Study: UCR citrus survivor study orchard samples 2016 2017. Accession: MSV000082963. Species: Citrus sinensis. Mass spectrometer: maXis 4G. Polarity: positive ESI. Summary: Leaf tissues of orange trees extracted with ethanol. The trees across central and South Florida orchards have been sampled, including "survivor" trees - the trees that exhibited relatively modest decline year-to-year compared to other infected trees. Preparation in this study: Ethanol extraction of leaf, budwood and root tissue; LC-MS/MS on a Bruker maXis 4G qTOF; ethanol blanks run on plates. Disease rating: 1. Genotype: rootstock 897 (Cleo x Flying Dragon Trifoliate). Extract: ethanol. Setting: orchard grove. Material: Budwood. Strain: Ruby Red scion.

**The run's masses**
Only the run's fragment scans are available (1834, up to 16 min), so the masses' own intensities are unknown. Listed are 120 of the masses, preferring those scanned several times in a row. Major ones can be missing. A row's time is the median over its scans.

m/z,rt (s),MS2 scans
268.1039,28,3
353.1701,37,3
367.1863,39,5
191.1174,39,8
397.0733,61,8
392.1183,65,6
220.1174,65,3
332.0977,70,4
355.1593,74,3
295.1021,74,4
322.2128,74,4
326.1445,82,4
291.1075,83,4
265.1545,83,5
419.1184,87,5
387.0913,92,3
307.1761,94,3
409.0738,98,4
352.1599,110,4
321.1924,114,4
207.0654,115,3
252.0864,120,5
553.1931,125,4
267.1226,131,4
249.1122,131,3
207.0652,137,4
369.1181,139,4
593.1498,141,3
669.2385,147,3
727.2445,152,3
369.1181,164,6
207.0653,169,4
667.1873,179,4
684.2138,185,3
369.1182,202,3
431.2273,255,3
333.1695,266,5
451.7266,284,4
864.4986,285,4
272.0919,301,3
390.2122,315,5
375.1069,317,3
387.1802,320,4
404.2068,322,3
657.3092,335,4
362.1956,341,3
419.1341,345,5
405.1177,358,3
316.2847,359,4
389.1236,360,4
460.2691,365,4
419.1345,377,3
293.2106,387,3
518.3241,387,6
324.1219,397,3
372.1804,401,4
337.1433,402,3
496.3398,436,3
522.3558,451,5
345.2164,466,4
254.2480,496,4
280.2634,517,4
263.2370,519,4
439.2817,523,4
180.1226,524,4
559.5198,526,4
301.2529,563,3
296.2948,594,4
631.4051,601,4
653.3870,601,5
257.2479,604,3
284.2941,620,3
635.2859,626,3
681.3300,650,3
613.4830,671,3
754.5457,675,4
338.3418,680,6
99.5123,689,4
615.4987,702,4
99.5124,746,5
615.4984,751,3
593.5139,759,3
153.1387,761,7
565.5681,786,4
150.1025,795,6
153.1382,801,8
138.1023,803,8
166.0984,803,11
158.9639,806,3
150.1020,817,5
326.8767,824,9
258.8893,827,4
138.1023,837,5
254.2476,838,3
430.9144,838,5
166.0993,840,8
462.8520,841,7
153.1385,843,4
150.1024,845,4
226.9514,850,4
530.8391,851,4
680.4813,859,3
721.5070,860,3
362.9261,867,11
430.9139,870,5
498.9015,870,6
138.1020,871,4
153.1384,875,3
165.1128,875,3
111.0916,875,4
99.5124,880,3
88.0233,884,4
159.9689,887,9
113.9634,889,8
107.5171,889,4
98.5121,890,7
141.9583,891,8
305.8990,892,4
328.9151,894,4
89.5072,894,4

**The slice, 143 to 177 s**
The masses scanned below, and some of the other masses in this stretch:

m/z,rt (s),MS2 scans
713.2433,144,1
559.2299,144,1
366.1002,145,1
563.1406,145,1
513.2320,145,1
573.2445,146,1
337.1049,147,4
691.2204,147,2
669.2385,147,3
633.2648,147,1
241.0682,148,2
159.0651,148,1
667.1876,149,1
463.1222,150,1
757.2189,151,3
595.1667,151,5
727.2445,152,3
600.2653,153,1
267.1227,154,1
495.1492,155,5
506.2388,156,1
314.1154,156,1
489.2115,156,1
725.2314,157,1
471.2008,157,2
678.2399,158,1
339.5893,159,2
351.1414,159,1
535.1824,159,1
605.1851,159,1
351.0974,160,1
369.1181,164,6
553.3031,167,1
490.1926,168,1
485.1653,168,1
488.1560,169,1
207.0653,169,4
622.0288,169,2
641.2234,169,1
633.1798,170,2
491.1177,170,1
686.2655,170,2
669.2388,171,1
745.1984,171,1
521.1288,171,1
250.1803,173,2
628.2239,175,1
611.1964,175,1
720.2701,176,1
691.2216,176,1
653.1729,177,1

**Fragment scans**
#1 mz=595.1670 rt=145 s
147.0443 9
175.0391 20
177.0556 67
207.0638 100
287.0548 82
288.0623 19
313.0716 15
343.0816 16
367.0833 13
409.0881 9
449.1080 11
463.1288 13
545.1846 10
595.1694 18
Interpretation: Tentative composition C27H31O15+.
Peak assignments: 147.0443: C9H7O2+; 175.0391: C10H7O3+; 207.0638: C11H11O4+; 287.0548: C15H11O6+; 288.0623: C15H12O6+•; 343.0816: C18H15O7+; 449.1080: C21H21O11+; 595.1694: C27H31O15+ (precursor)
Candidates for C27H31O15 [M]+, with the chance of each: Cyanidin-3-O-rutinoside, CC1OC(OCC2OC(Oc3cc4c(O)cc(O)cc4[o+]c3-c3ccc(O)c(O)c3)C(O)C(O)C2O)C(O)C(O)C1O (0.26); something else (0.74)

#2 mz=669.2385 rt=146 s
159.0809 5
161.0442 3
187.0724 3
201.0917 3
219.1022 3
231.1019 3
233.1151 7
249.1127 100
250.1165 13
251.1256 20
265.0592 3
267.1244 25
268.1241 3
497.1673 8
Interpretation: Tentative composition C31H41O16+. A better scan would help confirm this.

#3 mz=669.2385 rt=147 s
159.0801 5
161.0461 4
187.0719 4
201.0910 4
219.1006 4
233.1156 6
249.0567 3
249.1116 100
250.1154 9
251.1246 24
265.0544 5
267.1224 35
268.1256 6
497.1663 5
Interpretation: C31H41O16+; most likely C31H40O16 as [M+H]+. No structure assigned. Likely class: Lignan glycosides.
Peak assignments: 159.0801: C11H11O+; 201.0910: C13H13O2+; 219.1006: C13H15O3+; 233.1156: C14H17O3+; 249.1116: C14H17O4+; 265.0544: C9H13O9+; 267.1224: C14H19O5+
Candidates for C31H40O16 [M+H]+, with the chance of each: COc1cc(C2c3c(cc(OC)c(O)c3OC)CC(CO)C2COC2OC(COC(=O)CC(=O)O)C(O)C(O)C2O)cc(OC)c1O (in silico) (0.16); COc1cc(C2c3c(cc(OC)c(O)c3OC)CC(COC3OC(COC(=O)CC(=O)O)C(O)C(O)C3O)C2CO)cc(OC)c1O (in silico) (0.04); something else (0.80)

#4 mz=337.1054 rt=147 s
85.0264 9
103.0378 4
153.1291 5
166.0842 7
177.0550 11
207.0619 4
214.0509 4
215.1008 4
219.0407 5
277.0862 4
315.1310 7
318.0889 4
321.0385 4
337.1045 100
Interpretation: Tentative composition C20H17O5+. May be an in-source fragment.

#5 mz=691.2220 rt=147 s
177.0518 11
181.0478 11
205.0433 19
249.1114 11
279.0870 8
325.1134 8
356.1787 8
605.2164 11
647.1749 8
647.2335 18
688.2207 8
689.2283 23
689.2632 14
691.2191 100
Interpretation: Comes out with scan 3, and the two masses fit one molecule, C31H40O16, as [M+H]+ there and [M+Na]+ here. So this ion is probably C31H40NaO16+.

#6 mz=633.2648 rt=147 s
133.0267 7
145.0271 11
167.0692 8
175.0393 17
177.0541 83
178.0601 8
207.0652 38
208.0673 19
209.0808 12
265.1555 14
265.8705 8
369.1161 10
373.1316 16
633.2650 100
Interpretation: C31H41N2O12+; most likely C31H40N2O12 as [M+H]+. No structure assigned. A better scan would help confirm this.
Peak assignments: 145.0271: C9H5O2+; 167.0692: C9H11O3+; 175.0393: C10H7O3+; 177.0541: C10H9O3+; 207.0652: C11H11O4+; 209.0808: C11H13O4+; 369.1161: C17H21O9+; 373.1316: C13H25O12+; 633.2650: C31H41N2O12+ (precursor)

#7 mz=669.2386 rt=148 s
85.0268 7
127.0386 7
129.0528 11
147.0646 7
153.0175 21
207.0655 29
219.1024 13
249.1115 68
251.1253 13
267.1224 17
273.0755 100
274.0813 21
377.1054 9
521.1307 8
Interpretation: C31H41O16+; most likely C31H40O16 as [M+H]+. No structure assigned.
Peak assignments: 127.0386: C6H7O3+; 147.0646: C6H11O4+; 153.0175: C7H5O4+; 207.0655: C11H11O4+; 249.1115: C14H17O4+; 267.1224: C14H19O5+; 273.0755: C15H13O5+; 377.1054: C15H21O11+

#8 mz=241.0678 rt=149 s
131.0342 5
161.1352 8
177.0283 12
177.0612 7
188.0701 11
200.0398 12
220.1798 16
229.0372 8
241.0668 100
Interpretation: Tentative composition C9H14NaO6+. A better scan would help confirm this.

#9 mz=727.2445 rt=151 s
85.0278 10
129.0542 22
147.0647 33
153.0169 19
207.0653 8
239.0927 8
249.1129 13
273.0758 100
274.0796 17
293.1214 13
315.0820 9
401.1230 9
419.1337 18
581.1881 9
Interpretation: C33H43O18+; most likely C33H42O18 as [M+H]+. No structure assigned.
Peak assignments: 85.0278: C4H5O2+; 129.0542: C6H9O3+; 147.0647: C6H11O4+; 153.0169: C7H5O4+; 207.0653: C11H11O4+; 273.0758: C15H13O5+; 293.1214: C12H21O8+; 401.1230: C21H21O8+; 419.1337: C21H23O9+
Candidates for C33H42O18 [M+H]+, with the chance of each: Naringin 6''-rhamnoside, CC1OC(OCC2OC(Oc3cc(O)c4c(c3)OC(c3ccc(O)cc3)CC4=O)C(OC3OC(C)C(O)C(O)C3O)C(O)C2O)C(O)C(O)C1O (0.16); CC1OC(OC2C(OC3C(Oc4cc(O)c5c(c4)OC(c4ccc(O)cc4)CC5=O)OC(CO)C(O)C3O)OC(C)C(O)C2O)C(O)C(O)C1O (in silico) (0.04); something else (0.80)

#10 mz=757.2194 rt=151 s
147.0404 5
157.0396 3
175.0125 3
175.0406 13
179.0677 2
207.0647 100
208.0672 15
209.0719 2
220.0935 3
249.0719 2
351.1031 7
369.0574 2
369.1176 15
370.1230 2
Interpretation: The ion is C33H41O20+. A better scan would help confirm this.
Peak assignments: 207.0647: C11H11O4+; 369.1176: C17H21O9+

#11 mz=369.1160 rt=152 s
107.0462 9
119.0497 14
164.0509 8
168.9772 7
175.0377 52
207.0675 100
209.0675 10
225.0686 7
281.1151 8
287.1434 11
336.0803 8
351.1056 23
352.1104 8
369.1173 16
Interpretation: The ion is C17H21O9+. A better scan would help confirm this. Some main peaks are unassigned, so the spectrum may be mixed.

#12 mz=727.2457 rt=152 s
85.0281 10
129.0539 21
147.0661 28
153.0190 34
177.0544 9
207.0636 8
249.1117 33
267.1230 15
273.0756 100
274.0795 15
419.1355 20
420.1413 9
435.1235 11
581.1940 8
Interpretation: C33H43O18+; most likely C33H42O18 as [M+H]+. No structure assigned. Likely class: Flavonoids.
Peak assignments: 85.0281: C4H5O2+; 129.0539: C6H9O3+; 177.0544: C10H9O3+; 249.1117: C14H17O4+; 267.1230: C14H19O5+; 273.0756: C15H13O5+
Candidates for C33H42O18 [M+H]+, with the chance of each: Naringin 6''-rhamnoside, CC1OC(OCC2OC(Oc3cc(O)c4c(c3)OC(c3ccc(O)cc3)CC4=O)C(OC3OC(C)C(O)C(O)C3O)C(O)C2O)C(O)C(O)C1O (0.16); CC1OC(OC2C(OC3C(Oc4cc(O)c5c(c4)OC(c4ccc(O)cc4)CC5=O)OC(CO)C(O)C3O)OC(C)C(O)C2O)C(O)C(O)C1O (in silico) (0.04); something else (0.80)

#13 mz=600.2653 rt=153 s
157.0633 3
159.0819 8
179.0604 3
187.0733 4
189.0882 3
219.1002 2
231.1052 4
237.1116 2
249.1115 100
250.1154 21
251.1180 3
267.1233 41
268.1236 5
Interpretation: Tentatively Lyoniresinol 9'-glucoside, COc1cc(C2c3c(cc(OC)c(O)c3OC)CC(CO)C2COC2OC(CO)C(O)C(O)C2O)cc(OC)c1O or a related isomer (C28H38O13, [M+NH4]+). Another ion of the same compound would help confirm this.
Peak assignments: 249.1115: C14H17O4+

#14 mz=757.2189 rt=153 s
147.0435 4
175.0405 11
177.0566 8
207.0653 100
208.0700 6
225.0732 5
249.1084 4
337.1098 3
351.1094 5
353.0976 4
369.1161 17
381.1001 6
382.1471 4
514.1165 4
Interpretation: The ion is C33H41O20+.
Peak assignments: 207.0653: C11H11O4+; 369.1161: C17H21O9+

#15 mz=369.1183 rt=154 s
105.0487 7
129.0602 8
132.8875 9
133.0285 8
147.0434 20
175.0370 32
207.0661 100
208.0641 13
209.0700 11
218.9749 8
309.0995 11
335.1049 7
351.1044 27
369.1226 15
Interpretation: The ion is C17H21O9+.

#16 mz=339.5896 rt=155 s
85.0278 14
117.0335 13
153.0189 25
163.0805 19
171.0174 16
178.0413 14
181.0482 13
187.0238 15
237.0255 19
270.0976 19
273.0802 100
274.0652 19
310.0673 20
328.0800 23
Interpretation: By mass alone: 85.0278 C4H5O2+.

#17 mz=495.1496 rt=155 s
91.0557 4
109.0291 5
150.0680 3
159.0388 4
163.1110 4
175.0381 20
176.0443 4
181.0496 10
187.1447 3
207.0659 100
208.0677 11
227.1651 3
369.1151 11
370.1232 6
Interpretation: Tentative composition C23H27O12+. A better scan would help confirm this.

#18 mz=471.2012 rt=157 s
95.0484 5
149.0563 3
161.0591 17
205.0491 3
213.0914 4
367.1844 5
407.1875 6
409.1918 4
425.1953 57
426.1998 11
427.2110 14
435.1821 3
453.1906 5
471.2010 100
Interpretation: [M+H]+ of C26H30O8: Limonin, CC1(C)OC2CC(=O)OCC23C1CC(=O)C1(C)C3CCC2(C)C(c3ccoc3)OC(=O)C3OC321, or an isomer much like it.
Peak assignments: 95.0484: C6H7O+; 161.0591: C10H9O2+; 205.0491: C11H9O4+; 213.0914: C14H13O2+; 425.1953: C25H29O6+ (CH2O2 lost); 427.2110: C25H31O6+ (CO2 lost); 453.1906: C26H29O7+ (H2O lost); 471.2010: C26H31O8+ (precursor)
Candidates for C26H30O8 [M+H]+, with the chance of each: Limonin, CC1(C)OC2CC(=O)OCC23C1CC(=O)C1(C)C3CCC2(C)C(c3ccoc3)OC(=O)C3OC321 (0.40); something else (0.60)

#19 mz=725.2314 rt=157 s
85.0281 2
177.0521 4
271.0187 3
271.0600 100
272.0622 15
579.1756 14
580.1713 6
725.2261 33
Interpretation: Tentatively Ligustroflavone, CC1OC(OCC2OC(Oc3cc(O)c4c(=O)cc(-c5ccc(O)cc5)oc4c3)C(OC3OC(C)C(O)C(O)C3O)C(O)C2O)C(O)C(O)C1O or a related isomer (C33H40O18, [M+H]+). A better scan would help confirm this.
Peak assignments: 271.0600: C15H11O5+; 725.2261: C33H41O18+ (precursor)
Candidates for C33H40O18 [M+H]+, with the chance of each: Ligustroflavone, CC1OC(OCC2OC(Oc3cc(O)c4c(=O)cc(-c5ccc(O)cc5)oc4c3)C(OC3OC(C)C(O)C(O)C3O)C(O)C2O)C(O)C(O)C1O (0.38); CC1OC(OC2C(CO)OC(Oc3cc(O)c4c(=O)cc(-c5ccc(O)cc5)oc4c3)C(OC3OC(C)C(O)C(O)C3O)C2O)C(O)C(O)C1O (0.03); something else (0.59)

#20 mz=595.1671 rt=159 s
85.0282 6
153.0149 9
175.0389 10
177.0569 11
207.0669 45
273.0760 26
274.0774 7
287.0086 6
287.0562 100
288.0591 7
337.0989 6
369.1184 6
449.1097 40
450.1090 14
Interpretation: The ion is C27H31O15+.

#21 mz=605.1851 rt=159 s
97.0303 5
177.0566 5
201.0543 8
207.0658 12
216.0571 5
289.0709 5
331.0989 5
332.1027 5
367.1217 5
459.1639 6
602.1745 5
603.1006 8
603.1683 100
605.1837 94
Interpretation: Tentative composition C27H34NaO14+. A better scan would help confirm this.

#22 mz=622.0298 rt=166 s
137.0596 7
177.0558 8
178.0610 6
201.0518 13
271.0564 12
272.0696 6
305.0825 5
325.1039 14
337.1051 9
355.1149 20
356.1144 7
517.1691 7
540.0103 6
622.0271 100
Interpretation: By mass alone: 137.0596 C8H9O2+.

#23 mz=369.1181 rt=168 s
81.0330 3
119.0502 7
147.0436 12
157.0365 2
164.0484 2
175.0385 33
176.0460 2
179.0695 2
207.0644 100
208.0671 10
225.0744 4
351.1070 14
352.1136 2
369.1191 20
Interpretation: The ion is C17H21O9+.
Peak assignments: 147.0436: C9H7O2+; 175.0385: C10H7O3+; 207.0644: C11H11O4+; 351.1070: C17H19O8+ (H2O lost); 369.1191: C17H21O9+ (precursor)

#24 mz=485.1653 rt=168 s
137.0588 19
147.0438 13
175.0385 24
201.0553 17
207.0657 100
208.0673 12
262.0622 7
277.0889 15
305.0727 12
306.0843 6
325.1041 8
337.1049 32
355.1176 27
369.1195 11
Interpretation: The ion is C22H29O12+.

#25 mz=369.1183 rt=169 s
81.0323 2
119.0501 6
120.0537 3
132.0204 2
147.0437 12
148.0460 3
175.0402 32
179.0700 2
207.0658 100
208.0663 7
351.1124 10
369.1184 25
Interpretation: The ion is C17H21O9+. A better scan would help confirm this.

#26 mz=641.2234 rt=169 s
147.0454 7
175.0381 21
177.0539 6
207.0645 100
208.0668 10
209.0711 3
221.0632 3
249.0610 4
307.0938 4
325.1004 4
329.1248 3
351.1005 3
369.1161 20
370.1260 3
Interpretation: Tentative composition C33H37O13+.
Peak assignments: 175.0381: C10H7O3+; 177.0539: C10H9O3+; 207.0645: C11H11O4+; 369.1161: C17H21O9+

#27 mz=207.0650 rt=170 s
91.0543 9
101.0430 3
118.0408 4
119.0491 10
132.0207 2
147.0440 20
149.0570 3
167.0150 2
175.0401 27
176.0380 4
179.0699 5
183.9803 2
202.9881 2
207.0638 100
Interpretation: The ion is C11H11O4+. A better scan would help confirm this.
Peak assignments: 91.0543: C7H7+; 118.0408: C8H6O+•; 119.0491: C8H7O+ (C3H4O3 lost); 147.0440: C9H7O2+ (C2H4O2 lost); 179.0699: C10H11O3+ (CO lost); 207.0638: C11H11O4+ (precursor)

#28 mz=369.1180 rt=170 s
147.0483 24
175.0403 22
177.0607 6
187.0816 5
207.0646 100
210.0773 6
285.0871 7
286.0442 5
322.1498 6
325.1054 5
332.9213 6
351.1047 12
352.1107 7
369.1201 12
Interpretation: C17H21O9+; most likely C17H20O9 as [M+H]+. No structure assigned.
Peak assignments: 207.0646: C11H11O4+; 369.1201: C17H21O9+ (precursor)

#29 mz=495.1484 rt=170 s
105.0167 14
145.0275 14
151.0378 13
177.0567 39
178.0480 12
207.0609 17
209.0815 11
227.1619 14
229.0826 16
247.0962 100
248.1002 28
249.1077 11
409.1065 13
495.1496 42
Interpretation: Tentative composition C21H28NaO12+. A better scan would help confirm this.

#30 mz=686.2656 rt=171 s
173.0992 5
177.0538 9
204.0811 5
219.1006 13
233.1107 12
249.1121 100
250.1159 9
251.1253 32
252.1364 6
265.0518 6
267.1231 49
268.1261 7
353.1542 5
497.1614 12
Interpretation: C31H44NO16+; most likely C31H40O16 as [M+NH4]+. No structure assigned.
Peak assignments: 177.0538: C10H9O3+; 204.0811: C15H10N+; 219.1006: C13H15O3+; 249.1121: C14H17O4+

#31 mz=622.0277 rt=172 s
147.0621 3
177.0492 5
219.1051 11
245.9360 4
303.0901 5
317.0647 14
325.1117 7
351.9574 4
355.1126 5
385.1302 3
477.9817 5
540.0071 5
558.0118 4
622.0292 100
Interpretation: Mass differences fit CH2O2 + H2O to 558.0118.

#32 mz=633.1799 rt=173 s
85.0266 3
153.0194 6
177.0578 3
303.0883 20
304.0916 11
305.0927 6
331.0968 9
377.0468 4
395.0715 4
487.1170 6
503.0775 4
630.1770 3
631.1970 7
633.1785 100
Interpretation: Tentative composition C28H34NaO15+.

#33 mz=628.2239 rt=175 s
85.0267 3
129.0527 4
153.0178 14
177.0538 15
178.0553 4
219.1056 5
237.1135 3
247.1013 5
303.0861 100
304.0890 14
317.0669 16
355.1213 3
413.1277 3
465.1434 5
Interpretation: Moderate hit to Hesperidin, c12cc(OC3OC(COC4OC(C)C(O)C(O)C4O)C(O)C(O)C3O)cc(O)c1C(=O)CC(c1ccc(OC)c(O)c1)O2; C28H34O15 as [M+NH4]+. The formula is firmer than the structure. Could also be 7-[(2-O-alpha-L-Rhamnopyranosyl-beta-D-glucopyranosyl)oxy]-4',5-dihydroxy-3'-methoxyflavanone (COc1cc(C2CC(=O)c3c(O)cc(OC4OC(CO)C(O)C(O)C4OC4OC(C)C(O)C(O)C4O)cc3O2)ccc1O).
Peak assignments: 153.0178: C7H5O4+; 177.0538: C10H9O3+; 303.0861: C16H15O6+

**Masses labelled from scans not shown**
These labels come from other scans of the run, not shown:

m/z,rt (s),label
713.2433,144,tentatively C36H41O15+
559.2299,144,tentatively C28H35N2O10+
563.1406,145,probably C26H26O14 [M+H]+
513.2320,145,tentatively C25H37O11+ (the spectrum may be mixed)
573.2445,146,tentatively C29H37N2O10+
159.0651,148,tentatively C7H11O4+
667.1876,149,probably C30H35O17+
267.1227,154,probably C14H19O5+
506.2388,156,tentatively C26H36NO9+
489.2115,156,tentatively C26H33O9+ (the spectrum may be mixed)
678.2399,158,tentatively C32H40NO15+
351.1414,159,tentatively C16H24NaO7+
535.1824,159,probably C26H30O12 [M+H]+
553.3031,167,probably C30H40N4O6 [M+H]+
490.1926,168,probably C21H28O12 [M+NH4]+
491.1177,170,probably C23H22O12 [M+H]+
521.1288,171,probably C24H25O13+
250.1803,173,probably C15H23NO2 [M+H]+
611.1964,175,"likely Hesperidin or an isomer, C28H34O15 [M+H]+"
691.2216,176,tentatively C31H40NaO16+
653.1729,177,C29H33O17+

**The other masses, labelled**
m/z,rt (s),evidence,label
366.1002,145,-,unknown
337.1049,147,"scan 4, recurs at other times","tentatively C20H17O5+ (perhaps background, or a peak's tail)"
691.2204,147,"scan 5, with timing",probably [M+Na]+ of the molecule that gives 669.2385 (C31H40O16)
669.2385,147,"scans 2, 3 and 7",probably C31H40O16 [M+H]+
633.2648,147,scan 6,probably C31H40N2O12 [M+H]+
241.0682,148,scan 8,tentatively C9H14NaO6+
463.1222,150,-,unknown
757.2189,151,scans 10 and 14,probably C33H41O20+
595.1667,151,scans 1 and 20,tentatively C27H31O15+
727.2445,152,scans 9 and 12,probably C33H42O18 [M+H]+
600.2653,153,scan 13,"tentatively Lyoniresinol 9'-glucoside or an isomer, C28H38O13 [M+NH4]+"
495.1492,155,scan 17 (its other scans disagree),tentatively C23H27O12+
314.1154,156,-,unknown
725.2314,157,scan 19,"tentatively Ligustroflavone or an isomer, C33H40O18 [M+H]+"
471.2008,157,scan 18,"Limonin or an isomer, C26H30O8 [M+H]+"
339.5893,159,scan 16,unknown
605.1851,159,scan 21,tentatively C27H34NaO14+
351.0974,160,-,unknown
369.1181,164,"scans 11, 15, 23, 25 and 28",probably C17H20O9 [M+H]+
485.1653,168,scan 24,probably C22H29O12+
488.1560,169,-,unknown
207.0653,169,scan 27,probably C11H11O4+
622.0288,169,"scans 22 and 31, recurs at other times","unknown (perhaps background, or a peak's tail)"
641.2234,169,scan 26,tentatively C33H37O13+
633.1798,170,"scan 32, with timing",probably [M+Na]+ of the molecule that gives 628.2239 (tentatively Hesperidin or an isomer)
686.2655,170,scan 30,probably C31H40O16 [M+NH4]+
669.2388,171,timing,probably [M+H]+ of the molecule that gives 686.2655 (C31H40O16)
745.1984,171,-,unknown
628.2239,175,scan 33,"tentatively Hesperidin or an isomer, C28H34O15 [M+NH4]+"
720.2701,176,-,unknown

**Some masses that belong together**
- At 147 s, 2 masses probably come from one molecule, C31H40O16: 669.2385 [M+H]+ and 691.2204 [M+Na]+.
- At 170 s, 2 masses probably come from one molecule, C31H40O16: 686.2655 [M+NH4]+ and 669.2388 [M+H]+.
- At 175 s, 2 masses probably come from one molecule, tentatively Hesperidin or an isomer (C28H34O15): 628.2239 [M+NH4]+ and 633.1798 [M+Na]+.